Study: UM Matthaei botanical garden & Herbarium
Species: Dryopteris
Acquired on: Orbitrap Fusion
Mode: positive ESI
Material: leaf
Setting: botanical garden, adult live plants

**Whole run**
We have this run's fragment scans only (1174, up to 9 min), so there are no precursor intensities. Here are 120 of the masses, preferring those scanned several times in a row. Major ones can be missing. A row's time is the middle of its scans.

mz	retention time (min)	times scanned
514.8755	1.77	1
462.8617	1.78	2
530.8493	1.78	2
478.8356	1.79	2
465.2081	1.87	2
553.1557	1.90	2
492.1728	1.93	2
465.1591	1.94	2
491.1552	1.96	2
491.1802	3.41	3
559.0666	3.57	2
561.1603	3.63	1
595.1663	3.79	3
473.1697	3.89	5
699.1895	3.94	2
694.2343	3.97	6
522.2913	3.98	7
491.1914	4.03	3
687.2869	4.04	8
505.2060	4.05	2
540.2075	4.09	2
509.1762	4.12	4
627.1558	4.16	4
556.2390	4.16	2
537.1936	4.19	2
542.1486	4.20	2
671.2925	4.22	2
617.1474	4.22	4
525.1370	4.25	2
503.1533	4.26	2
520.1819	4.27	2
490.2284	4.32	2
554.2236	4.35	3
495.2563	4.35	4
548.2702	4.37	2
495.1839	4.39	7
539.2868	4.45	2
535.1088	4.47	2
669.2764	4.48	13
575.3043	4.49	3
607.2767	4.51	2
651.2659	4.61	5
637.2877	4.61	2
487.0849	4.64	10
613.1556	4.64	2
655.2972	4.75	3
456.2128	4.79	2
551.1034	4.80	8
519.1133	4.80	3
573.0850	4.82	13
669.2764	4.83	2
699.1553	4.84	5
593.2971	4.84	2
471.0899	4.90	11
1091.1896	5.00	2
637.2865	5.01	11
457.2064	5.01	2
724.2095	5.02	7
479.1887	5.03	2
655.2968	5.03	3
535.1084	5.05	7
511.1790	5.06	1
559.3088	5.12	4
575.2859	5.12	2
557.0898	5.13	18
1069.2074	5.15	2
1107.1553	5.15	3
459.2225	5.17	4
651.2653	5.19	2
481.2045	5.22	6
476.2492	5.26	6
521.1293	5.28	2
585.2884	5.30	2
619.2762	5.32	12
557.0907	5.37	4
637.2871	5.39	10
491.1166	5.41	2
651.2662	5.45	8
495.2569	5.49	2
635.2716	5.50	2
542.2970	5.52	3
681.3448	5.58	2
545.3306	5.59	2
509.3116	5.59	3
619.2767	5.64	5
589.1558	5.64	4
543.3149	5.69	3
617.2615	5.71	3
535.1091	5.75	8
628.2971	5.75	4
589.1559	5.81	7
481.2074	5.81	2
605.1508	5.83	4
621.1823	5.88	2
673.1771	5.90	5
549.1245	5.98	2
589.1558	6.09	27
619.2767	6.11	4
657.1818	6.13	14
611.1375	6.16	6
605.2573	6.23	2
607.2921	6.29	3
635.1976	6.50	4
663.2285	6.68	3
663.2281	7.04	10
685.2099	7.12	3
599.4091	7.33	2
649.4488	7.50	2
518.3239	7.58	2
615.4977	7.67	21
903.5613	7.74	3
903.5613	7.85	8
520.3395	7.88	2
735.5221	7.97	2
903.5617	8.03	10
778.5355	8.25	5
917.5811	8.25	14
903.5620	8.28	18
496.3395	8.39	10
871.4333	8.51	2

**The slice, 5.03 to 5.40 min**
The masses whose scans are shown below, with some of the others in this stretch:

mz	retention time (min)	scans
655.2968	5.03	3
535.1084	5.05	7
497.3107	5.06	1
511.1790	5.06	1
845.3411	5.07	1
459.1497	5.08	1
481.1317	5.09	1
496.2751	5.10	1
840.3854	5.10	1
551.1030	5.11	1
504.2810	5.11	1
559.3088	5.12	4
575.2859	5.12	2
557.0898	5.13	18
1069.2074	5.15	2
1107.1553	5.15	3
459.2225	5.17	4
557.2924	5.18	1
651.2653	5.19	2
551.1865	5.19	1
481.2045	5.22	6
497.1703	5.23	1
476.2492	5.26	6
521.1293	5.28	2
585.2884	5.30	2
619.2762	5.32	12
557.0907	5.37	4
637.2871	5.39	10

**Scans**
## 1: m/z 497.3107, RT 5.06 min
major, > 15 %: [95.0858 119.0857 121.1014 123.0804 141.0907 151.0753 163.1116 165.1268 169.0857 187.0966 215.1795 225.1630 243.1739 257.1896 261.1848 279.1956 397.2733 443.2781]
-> Ion formula probably C27H45O8+. (p = 0.84).
Annotated peaks: 95.0858 = C7H11+; 119.0857 = C9H11+; 121.1014 = C9H13+; 123.0804 = C8H11O+; 141.0907 = C8H13O2+; 151.0753 = C9H11O2+; 163.1116 = C11H15O+; 165.1268 = C11H17O+; 169.0857 = C9H13O3+; 187.0966 = C9H15O4+; 215.1795 = C16H23+; 225.1630 = C17H21+; 243.1739 = C17H23O+; 257.1896 = C18H25O+; 261.1848 = C17H25O2+; 279.1956 = C17H27O3+; 397.2733 = C26H37O3+; 443.2781 = C27H39O5+

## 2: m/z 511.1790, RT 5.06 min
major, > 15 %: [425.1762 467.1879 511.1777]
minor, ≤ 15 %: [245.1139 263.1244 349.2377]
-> Likely formula C22H32O12 ([M+Na]+, ion C22H32NaO12+). (p = 0.95).
Annotated peaks: 263.1244 = C13H20NaO4+; 467.1879 = C21H32NaO10+; 511.1777 = C22H32NaO12+ (precursor)

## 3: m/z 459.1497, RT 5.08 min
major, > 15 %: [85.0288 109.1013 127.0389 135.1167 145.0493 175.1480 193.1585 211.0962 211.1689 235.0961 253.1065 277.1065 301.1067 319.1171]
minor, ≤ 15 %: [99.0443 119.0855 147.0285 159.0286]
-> Composition C20H27O12+; not identified further. (p = 1.00).
Annotated peaks: 85.0288 = C4H5O2+; 99.0443 = C5H7O2+; 109.1013 = C8H13+; 119.0855 = C9H11+; 127.0389 = C6H7O3+; 135.1167 = C10H15+; 145.0493 = C6H9O4+; 147.0285 = C5H7O5+; 159.0286 = C6H7O5+; 175.1480 = C13H19+; 193.1585 = C13H21O+; 211.0962 = C11H15O4+; 211.1689 = C13H23O2+; 235.0961 = C13H15O4+; 253.1065 = C13H17O5+; 277.1065 = C15H17O5+; 301.1067 = C17H17O5+; 319.1171 = C17H19O6+

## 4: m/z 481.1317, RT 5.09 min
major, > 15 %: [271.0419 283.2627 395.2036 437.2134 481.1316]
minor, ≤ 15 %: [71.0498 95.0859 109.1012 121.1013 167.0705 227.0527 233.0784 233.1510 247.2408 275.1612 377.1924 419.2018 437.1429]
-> Ion formula probably C20H26NaO12+. This scan alone may not settle the call.

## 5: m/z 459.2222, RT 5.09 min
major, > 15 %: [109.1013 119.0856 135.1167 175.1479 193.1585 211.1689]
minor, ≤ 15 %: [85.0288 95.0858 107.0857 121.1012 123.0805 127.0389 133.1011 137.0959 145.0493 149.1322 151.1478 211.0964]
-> [M+H]+ of C22H34O10; a weak lead is CC1=CC(=O)CC(C)(C)C1CCC(C)OC1OC(COC(=O)CC(=O)O)C(O)C(O)C1O or something close to it. (p = 0.70).
Annotated peaks: 85.0288 = C4H5O2+; 95.0858 = C7H11+; 107.0857 = C8H11+; 109.1013 = C8H13+; 119.0856 = C9H11+; 121.1012 = C9H13+; 123.0805 = C8H11O+; 127.0389 = C6H7O3+; 133.1011 = C10H13+; 135.1167 = C10H15+; 137.0959 = C9H13O+; 145.0493 = C6H9O4+; 149.1322 = C11H17+; 151.1478 = C11H19+; 175.1479 = C13H19+; 193.1585 = C13H21O+; 211.0964 = C11H15O4+; 211.1689 = C13H23O2+

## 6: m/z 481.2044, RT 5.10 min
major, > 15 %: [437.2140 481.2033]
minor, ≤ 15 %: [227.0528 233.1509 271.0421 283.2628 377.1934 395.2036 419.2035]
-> Elutes with scan 5, and the two masses fit one molecule, C22H34O10, as [M+H]+ there and [M+Na]+ here. So this ion is probably C22H34NaO10+.
Annotated peaks: 233.1509 = C13H22NaO2+; 271.0421 = C9H12NaO8+; 377.1934 = C19H30NaO6+; 395.2036 = C19H32NaO7+; 419.2035 = C21H32NaO7+; 437.2140 = C21H34NaO8+; 481.2033 = C22H34NaO10+ (precursor)
Possible structures for C22H34O10 [M+Na]+ (probability): CC1=CC(=O)CC(C)(C)C1CCC(C)OC1OC(COC(=O)CC(=O)O)C(O)C(O)C1O (0.35); not listed (0.65)

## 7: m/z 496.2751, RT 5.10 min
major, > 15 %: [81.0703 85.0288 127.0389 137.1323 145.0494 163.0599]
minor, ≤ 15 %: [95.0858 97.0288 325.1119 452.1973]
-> [M+NH4]+ of C22H38O11; a weak lead is Jasminoside N, CC(C)=CCCC(C)=CCOC1OC(COC2OC(CO)C(O)C(O)C2O)C(O)C(O)C1O or something close to it. (p = 0.51). Likely class: Prenol lipids.
Annotated peaks: 81.0703 = C6H9+; 85.0288 = C4H5O2+; 95.0858 = C7H11+; 97.0288 = C5H5O2+; 127.0389 = C6H7O3+; 137.1323 = C10H17+; 145.0494 = C6H9O4+; 163.0599 = C6H11O5+
Possible structures for C22H38O11 [M+NH4]+ (probability): Jasminoside N, CC(C)=CCCC(C)=CCOC1OC(COC2OC(CO)C(O)C(O)C2O)C(O)C(O)C1O (0.12); C=CC(C)(CCC=C(C)C)OC1OC(CO)C(OC2OC(CO)C(O)C(O)C2O)C(O)C1O (0.09); CC(C)=CCCC(C)=CCOC1OC(CO)C(OC2OC(CO)C(O)C(O)C2O)C(O)C1O (0.06); C=CC(C)(CCC=C(C)C)OC1OC(COC2OC(CO)C(O)C(O)C2O)C(O)C(O)C1O (in silico) (0.03); not listed (0.70)

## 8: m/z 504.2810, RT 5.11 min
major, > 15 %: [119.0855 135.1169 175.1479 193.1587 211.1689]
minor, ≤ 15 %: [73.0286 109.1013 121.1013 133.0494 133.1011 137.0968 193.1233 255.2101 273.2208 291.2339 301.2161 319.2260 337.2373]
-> Likely formula C24H38O10 ([M+NH4]+, ion C24H42NO10+). (p = 0.96).
Annotated peaks: 109.1013 = C8H13+; 119.0855 = C9H11+; 121.1013 = C9H13+; 133.0494 = C5H9O4+; 133.1011 = C10H13+; 135.1169 = C10H15+; 175.1479 = C13H19+; 193.1587 = C13H21O+; 211.1689 = C13H23O2+; 273.2208 = C19H29O+; 319.2260 = C20H31O3+; 337.2373 = C20H33O4+

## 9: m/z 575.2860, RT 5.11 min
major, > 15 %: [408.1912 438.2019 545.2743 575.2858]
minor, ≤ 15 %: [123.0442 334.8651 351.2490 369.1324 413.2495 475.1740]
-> Ion formula probably C32H39N4O6+. (p = 0.63).
Annotated peaks: 123.0442 = C7H7O2+; 369.1324 = C21H21O6+; 408.1912 = C23H26N3O4+; 438.2019 = C24H28N3O5+; 545.2743 = C31H37N4O5+; 575.2858 = C32H39N4O6+ (precursor)

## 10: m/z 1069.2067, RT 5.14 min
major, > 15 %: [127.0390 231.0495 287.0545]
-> Likely formula C24H22O14 ([2M+H]+, ion C48H45O28+). This ion alone may not settle the call. (p = 0.87).
Annotated peaks: 127.0390 = C6H7O3+; 231.0495 = C9H11O7+; 287.0545 = C15H11O6+

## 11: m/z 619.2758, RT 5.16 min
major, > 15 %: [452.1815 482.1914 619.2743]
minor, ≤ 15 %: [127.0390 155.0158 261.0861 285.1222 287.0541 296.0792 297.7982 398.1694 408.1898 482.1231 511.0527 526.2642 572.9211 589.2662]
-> Likely formula C33H38N4O8 ([M+H]+, ion C33H39N4O8+). (p = 0.74).
Annotated peaks: 127.0390 = C6H7O3+; 261.0861 = C13H13N2O4+; 285.1222 = C16H17N2O3+; 408.1898 = C20H28N2O7+•; 452.1815 = C24H26N3O6+; 482.1914 = C25H28N3O7+; 589.2662 = C32H37N4O7+; 619.2743 = C33H39N4O8+ (precursor)

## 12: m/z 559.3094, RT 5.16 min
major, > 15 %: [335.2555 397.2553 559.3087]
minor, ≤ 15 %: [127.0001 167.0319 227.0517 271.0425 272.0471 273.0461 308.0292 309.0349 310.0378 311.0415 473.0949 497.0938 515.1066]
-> Ion formula probably C26H48NaO11+. (p = 0.71).
Annotated peaks: 127.0001 = C3H4NaO4+; 227.0517 = C8H12NaO6+; 271.0425 = C9H12NaO8+; 273.0461 = C7H13O11+; 335.2555 = C19H36NaO3+; 397.2553 = C20H38NaO6+; 559.3087 = C26H48NaO11+ (precursor)
Possible structures for C26H48O11 [M+Na]+ (probability): glas#24, CC(CCCCCCCCCCCC(=O)OC1OC(CO)C(O)C(O)C1O)OC1OC(C)C(O)CC1O (0.11); COC1CC(CC(CO)C(CO)CC2CCC(OC3OC(CO)C(O)C(O)C3O)C(OC)C2)CCC1O (0.03); not listed (0.86)

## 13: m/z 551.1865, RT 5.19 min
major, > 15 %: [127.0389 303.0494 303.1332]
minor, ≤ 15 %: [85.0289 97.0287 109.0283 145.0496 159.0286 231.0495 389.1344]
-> Low-mass fragments fit 85.0289 C4H5O2+. Formula candidates: C25H31N2O12+, score 0.21. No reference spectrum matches.

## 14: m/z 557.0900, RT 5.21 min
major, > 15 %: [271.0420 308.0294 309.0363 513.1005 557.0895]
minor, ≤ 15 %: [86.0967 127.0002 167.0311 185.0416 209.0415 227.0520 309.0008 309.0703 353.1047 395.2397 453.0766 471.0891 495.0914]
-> Likely formula C24H22O14 ([M+Na]+, ion C24H22NaO14+). (p = 0.95). Likely class: Flavonoids.
Annotated peaks: 127.0002 = C3H4NaO4+; 167.0311 = C6H8NaO4+; 185.0416 = C6H10NaO5+; 209.0415 = C8H10NaO5+; 227.0520 = C8H12NaO6+; 271.0420 = C9H12NaO8+; 308.0294 = C15H9NaO6+•; 309.0363 = C15H10NaO6+; 471.0891 = C21H20NaO11+; 495.0914 = C23H20NaO11+; 513.1005 = C23H22NaO12+; 557.0895 = C24H22NaO14+ (precursor)
Possible structures for C24H22O14 [M+Na]+ (probability): UNII-Y21Y84KXUM, O=C(O)CC(=O)OCC1OC(Oc2c(-c3ccc(O)cc3)oc3cc(O)cc(O)c3c2=O)C(O)C(O)C1O (0.49); O=C(O)CC(=O)OC1C(O)C(CO)OC(Oc2c(-c3ccc(O)cc3)oc3cc(O)cc(O)c3c2=O)C1O (0.13); O=C(O)CC(=O)OC1C(CO)OC(Oc2c(-c3ccc(O)cc3)oc3cc(O)cc(O)c3c2=O)C(O)C1O (0.11); not listed (0.27)

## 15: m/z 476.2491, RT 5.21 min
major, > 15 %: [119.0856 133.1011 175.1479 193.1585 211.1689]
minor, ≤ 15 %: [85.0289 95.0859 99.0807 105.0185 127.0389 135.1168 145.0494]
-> Likely formula C22H34O10 ([M+NH4]+, ion C22H38NO10+). (p = 0.94).
Annotated peaks: 85.0289 = C4H5O2+; 105.0185 = C3H5O4+; 119.0856 = C9H11+; 127.0389 = C6H7O3+; 133.1011 = C10H13+; 135.1168 = C10H15+; 145.0494 = C6H9O4+; 175.1479 = C13H19+; 193.1585 = C13H21O+; 211.1689 = C13H23O2+
Possible structures for C22H34O10 [M+NH4]+ (probability): CC1=CC(=O)CC(C)(C)C1CCC(C)OC1OC(COC(=O)CC(=O)O)C(O)C(O)C1O (0.38); CC(=O)CCC1=C(C)CC(OC2OC(COC(=O)CC(=O)O)C(O)C(O)C2O)CC1(C)C (in silico) (0.04); not listed (0.58)

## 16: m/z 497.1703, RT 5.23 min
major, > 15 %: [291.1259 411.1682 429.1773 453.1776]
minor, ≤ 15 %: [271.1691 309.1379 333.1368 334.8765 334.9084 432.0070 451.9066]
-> Probably not a sample metabolite as such: nickel adduct ion, NiC18H37N3O7S+. (p = 0.57)

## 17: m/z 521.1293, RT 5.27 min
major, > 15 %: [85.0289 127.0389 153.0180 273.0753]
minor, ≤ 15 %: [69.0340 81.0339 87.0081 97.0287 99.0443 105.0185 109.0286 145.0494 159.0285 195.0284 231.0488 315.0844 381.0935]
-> Likely formula C24H24O13 ([M+H]+, ion C24H25O13+). (p = 0.99). Likely class: Flavonoids.
Annotated peaks: 81.0339 = C5H5O+; 85.0289 = C4H5O2+; 97.0287 = C5H5O2+; 99.0443 = C5H7O2+; 105.0185 = C3H5O4+; 109.0286 = C6H5O2+; 127.0389 = C6H7O3+; 145.0494 = C6H9O4+; 153.0180 = C7H5O4+; 159.0285 = C6H7O5+; 195.0284 = C9H7O5+; 273.0753 = C15H13O5+

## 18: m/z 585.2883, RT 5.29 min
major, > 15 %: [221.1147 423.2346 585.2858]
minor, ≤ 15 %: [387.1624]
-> Likely formula C27H46O12 ([M+Na]+, ion C27H46NaO12+). This scan alone may not settle the call. (p = 0.87).
Annotated peaks: 221.1147 = C11H18NaO3+; 387.1624 = C16H28NaO9+; 423.2346 = C21H36NaO7+; 585.2858 = C27H46NaO12+ (precursor)

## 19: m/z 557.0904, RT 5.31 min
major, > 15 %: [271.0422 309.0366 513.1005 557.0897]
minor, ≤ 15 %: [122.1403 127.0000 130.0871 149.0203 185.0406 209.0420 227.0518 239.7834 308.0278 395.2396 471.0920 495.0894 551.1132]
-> Likely formula C24H22O14 ([M+Na]+, ion C24H22NaO14+). (p = 0.95).
Annotated peaks: 127.0000 = C3H4NaO4+; 149.0203 = C6H6NaO3+; 209.0420 = C8H10NaO5+; 227.0518 = C8H12NaO6+; 271.0422 = C9H12NaO8+; 308.0278 = C15H9NaO6+•; 309.0366 = C15H10NaO6+; 495.0894 = C23H20NaO11+; 513.1005 = C23H22NaO12+; 557.0897 = C24H22NaO14+ (precursor)
Possible structures for C24H22O14 [M+Na]+ (probability): UNII-Y21Y84KXUM, O=C(O)CC(=O)OCC1OC(Oc2c(-c3ccc(O)cc3)oc3cc(O)cc(O)c3c2=O)C(O)C(O)C1O (0.49); O=C(O)CC(=O)OC1C(O)C(CO)OC(Oc2c(-c3ccc(O)cc3)oc3cc(O)cc(O)c3c2=O)C1O (0.13); O=C(O)CC(=O)OC1C(CO)OC(Oc2c(-c3ccc(O)cc3)oc3cc(O)cc(O)c3c2=O)C(O)C1O (0.11); not listed (0.27)

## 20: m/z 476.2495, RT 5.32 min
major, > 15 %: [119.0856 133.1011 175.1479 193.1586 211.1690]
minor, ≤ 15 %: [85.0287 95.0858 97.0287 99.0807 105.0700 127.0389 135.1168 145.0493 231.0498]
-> Likely formula C22H34O10 ([M+NH4]+, ion C22H38NO10+). (p = 0.93).
Annotated peaks: 97.0287 = C5H5O2+; 119.0856 = C9H11+; 127.0389 = C6H7O3+; 133.1011 = C10H13+; 135.1168 = C10H15+; 145.0493 = C6H9O4+; 175.1479 = C13H19+; 193.1586 = C13H21O+; 211.1690 = C13H23O2+
Possible structures for C22H34O10 [M+NH4]+ (probability): CC1=CC(=O)CC(C)(C)C1CCC(C)OC1OC(COC(=O)CC(=O)O)C(O)C(O)C1O (0.26); not listed (0.74)

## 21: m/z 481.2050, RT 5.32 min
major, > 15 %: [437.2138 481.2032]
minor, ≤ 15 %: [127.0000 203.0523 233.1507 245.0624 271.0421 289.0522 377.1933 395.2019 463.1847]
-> This mass peaks at the same time as that of scan 5, and together they fit one molecule, C22H34O10, as [M+H]+ there and [M+Na]+ here. The ion is then C22H34NaO10+.
Annotated peaks: 127.0000 = C3H4NaO4+; 233.1507 = C13H22NaO2+; 271.0421 = C9H12NaO8+; 289.0522 = C9H14NaO9+; 377.1933 = C19H30NaO6+; 437.2138 = C21H34NaO8+; 481.2032 = C22H34NaO10+ (precursor)
Possible structures for C22H34O10 [M+Na]+ (probability): CC1=CC(O)CC(C)(C)C1C=CC(C)OC1OC(COC(=O)CC(=O)O)C(O)C(O)C1O (in silico) (0.10); CC1=C(C=CC(C)O)C(C)(C)CC(OC2OC(COC(=O)CC(=O)O)C(O)C(O)C2O)C1 (in silico) (0.04); not listed (0.86)

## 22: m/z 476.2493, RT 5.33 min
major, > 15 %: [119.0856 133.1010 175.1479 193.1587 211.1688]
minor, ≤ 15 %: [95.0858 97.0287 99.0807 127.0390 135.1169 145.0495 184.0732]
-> Likely formula C22H34O10 ([M+NH4]+, ion C22H38NO10+). (p = 0.94).
Annotated peaks: 97.0287 = C5H5O2+; 99.0807 = C6H11O+; 119.0856 = C9H11+; 127.0390 = C6H7O3+; 133.1010 = C10H13+; 135.1169 = C10H15+; 145.0495 = C6H9O4+; 175.1479 = C13H19+; 193.1587 = C13H21O+; 211.1688 = C13H23O2+
Possible structures for C22H34O10 [M+NH4]+ (probability): CC1=CC(=O)CC(C)(C)C1CCC(C)OC1OC(COC(=O)CC(=O)O)C(O)C(O)C1O (0.38); CC(=O)CCC1=C(C)CC(OC2OC(COC(=O)CC(=O)O)C(O)C(O)C2O)CC1(C)C (in silico) (0.04); not listed (0.58)

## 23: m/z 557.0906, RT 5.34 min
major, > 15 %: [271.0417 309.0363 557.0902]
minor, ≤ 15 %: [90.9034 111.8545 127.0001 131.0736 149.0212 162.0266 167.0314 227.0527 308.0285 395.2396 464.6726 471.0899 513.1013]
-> Likely formula C24H22O14 ([M+Na]+, ion C24H22NaO14+). (p = 0.96). Likely class: Flavonoids.
Annotated peaks: 127.0001 = C3H4NaO4+; 149.0212 = C6H6NaO3+; 167.0314 = C6H8NaO4+; 227.0527 = C8H12NaO6+; 271.0417 = C9H12NaO8+; 308.0285 = C15H9NaO6+•; 309.0363 = C15H10NaO6+; 471.0899 = C21H20NaO11+; 513.1013 = C23H22NaO12+; 557.0902 = C24H22NaO14+ (precursor)
Possible structures for C24H22O14 [M+Na]+ (probability): UNII-Y21Y84KXUM, O=C(O)CC(=O)OCC1OC(Oc2c(-c3ccc(O)cc3)oc3cc(O)cc(O)c3c2=O)C(O)C(O)C1O (0.49); O=C(O)CC(=O)OC1C(O)C(CO)OC(Oc2c(-c3ccc(O)cc3)oc3cc(O)cc(O)c3c2=O)C1O (0.13); O=C(O)CC(=O)OC1C(CO)OC(Oc2c(-c3ccc(O)cc3)oc3cc(O)cc(O)c3c2=O)C(O)C1O (0.11); not listed (0.27)

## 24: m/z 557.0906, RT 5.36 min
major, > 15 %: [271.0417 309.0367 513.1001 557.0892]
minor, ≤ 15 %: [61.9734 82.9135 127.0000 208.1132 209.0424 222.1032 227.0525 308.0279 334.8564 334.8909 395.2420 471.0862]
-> Likely formula C24H22O14 ([M+Na]+, ion C24H22NaO14+). (p = 0.95). Likely class: Flavonoids.
Annotated peaks: 127.0000 = C3H4NaO4+; 209.0424 = C8H10NaO5+; 227.0525 = C8H12NaO6+; 271.0417 = C9H12NaO8+; 308.0279 = C15H9NaO6+•; 309.0367 = C15H10NaO6+; 513.1001 = C23H22NaO12+; 557.0892 = C24H22NaO14+ (precursor)
Possible structures for C24H22O14 [M+Na]+ (probability): UNII-Y21Y84KXUM, O=C(O)CC(=O)OCC1OC(Oc2c(-c3ccc(O)cc3)oc3cc(O)cc(O)c3c2=O)C(O)C(O)C1O (0.49); O=C(O)CC(=O)OC1C(O)C(CO)OC(Oc2c(-c3ccc(O)cc3)oc3cc(O)cc(O)c3c2=O)C1O (0.13); O=C(O)CC(=O)OC1C(CO)OC(Oc2c(-c3ccc(O)cc3)oc3cc(O)cc(O)c3c2=O)C(O)C1O (0.11); not listed (0.27)

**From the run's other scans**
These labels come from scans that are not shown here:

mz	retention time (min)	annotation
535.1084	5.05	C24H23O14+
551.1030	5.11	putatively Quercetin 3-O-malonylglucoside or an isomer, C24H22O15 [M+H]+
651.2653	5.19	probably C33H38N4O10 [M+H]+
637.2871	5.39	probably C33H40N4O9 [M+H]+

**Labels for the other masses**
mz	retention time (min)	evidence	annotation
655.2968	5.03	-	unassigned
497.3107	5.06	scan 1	tentatively C27H45O8+
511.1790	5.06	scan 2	probably C22H32O12 [M+Na]+
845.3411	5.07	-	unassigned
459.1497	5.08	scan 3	C20H27O12+
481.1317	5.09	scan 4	tentatively C20H26NaO12+
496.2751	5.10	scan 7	tentatively Jasminoside N or an isomer, C22H38O11 [M+NH4]+
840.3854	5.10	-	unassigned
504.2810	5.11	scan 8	probably C24H38O10 [M+NH4]+
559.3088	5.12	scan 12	tentatively C26H48NaO11+
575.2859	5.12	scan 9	tentatively C32H39N4O6+
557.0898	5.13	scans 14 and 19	probably C24H22O14 [M+Na]+
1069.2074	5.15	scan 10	probably C24H22O14 [2M+H]+
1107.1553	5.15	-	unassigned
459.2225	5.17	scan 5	tentatively CC1=CC(=O)CC(C)(C)C1CCC(C)OC1OC(COC(=O)CC(=O)O)C(O)C(O)C1O or an isomer, C22H34O10 [M+H]+
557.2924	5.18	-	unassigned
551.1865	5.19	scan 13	unassigned
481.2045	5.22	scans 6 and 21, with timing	probably [M+Na]+ of the molecule that gives 459.2225 (C22H34O10)
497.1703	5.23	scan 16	probably a nickel adduct ion
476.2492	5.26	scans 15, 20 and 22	probably C22H34O10 [M+NH4]+
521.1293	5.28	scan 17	probably C24H24O13 [M+H]+
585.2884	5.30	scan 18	probably C27H46O12 [M+Na]+
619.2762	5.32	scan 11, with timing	probably [M+H-H2O]+ of the molecule that gives 637.2871 (C33H40N4O9)
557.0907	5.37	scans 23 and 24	probably C24H22O14 [M+Na]+

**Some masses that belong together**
- At 5.17 min, 2 masses probably come from one molecule, tentatively CC1=CC(=O)CC(C)(C)C1CCC(C)OC1OC(COC(=O)CC(=O)O)C(O)C(O)C1O or an isomer (C22H34O10): 459.2225 [M+H]+ and 481.2045 [M+Na]+.
- At 5.39 min, 2 masses probably come from one molecule, C33H40N4O9: 637.2871 [M+H]+ and 619.2762 [M+H-H2O]+.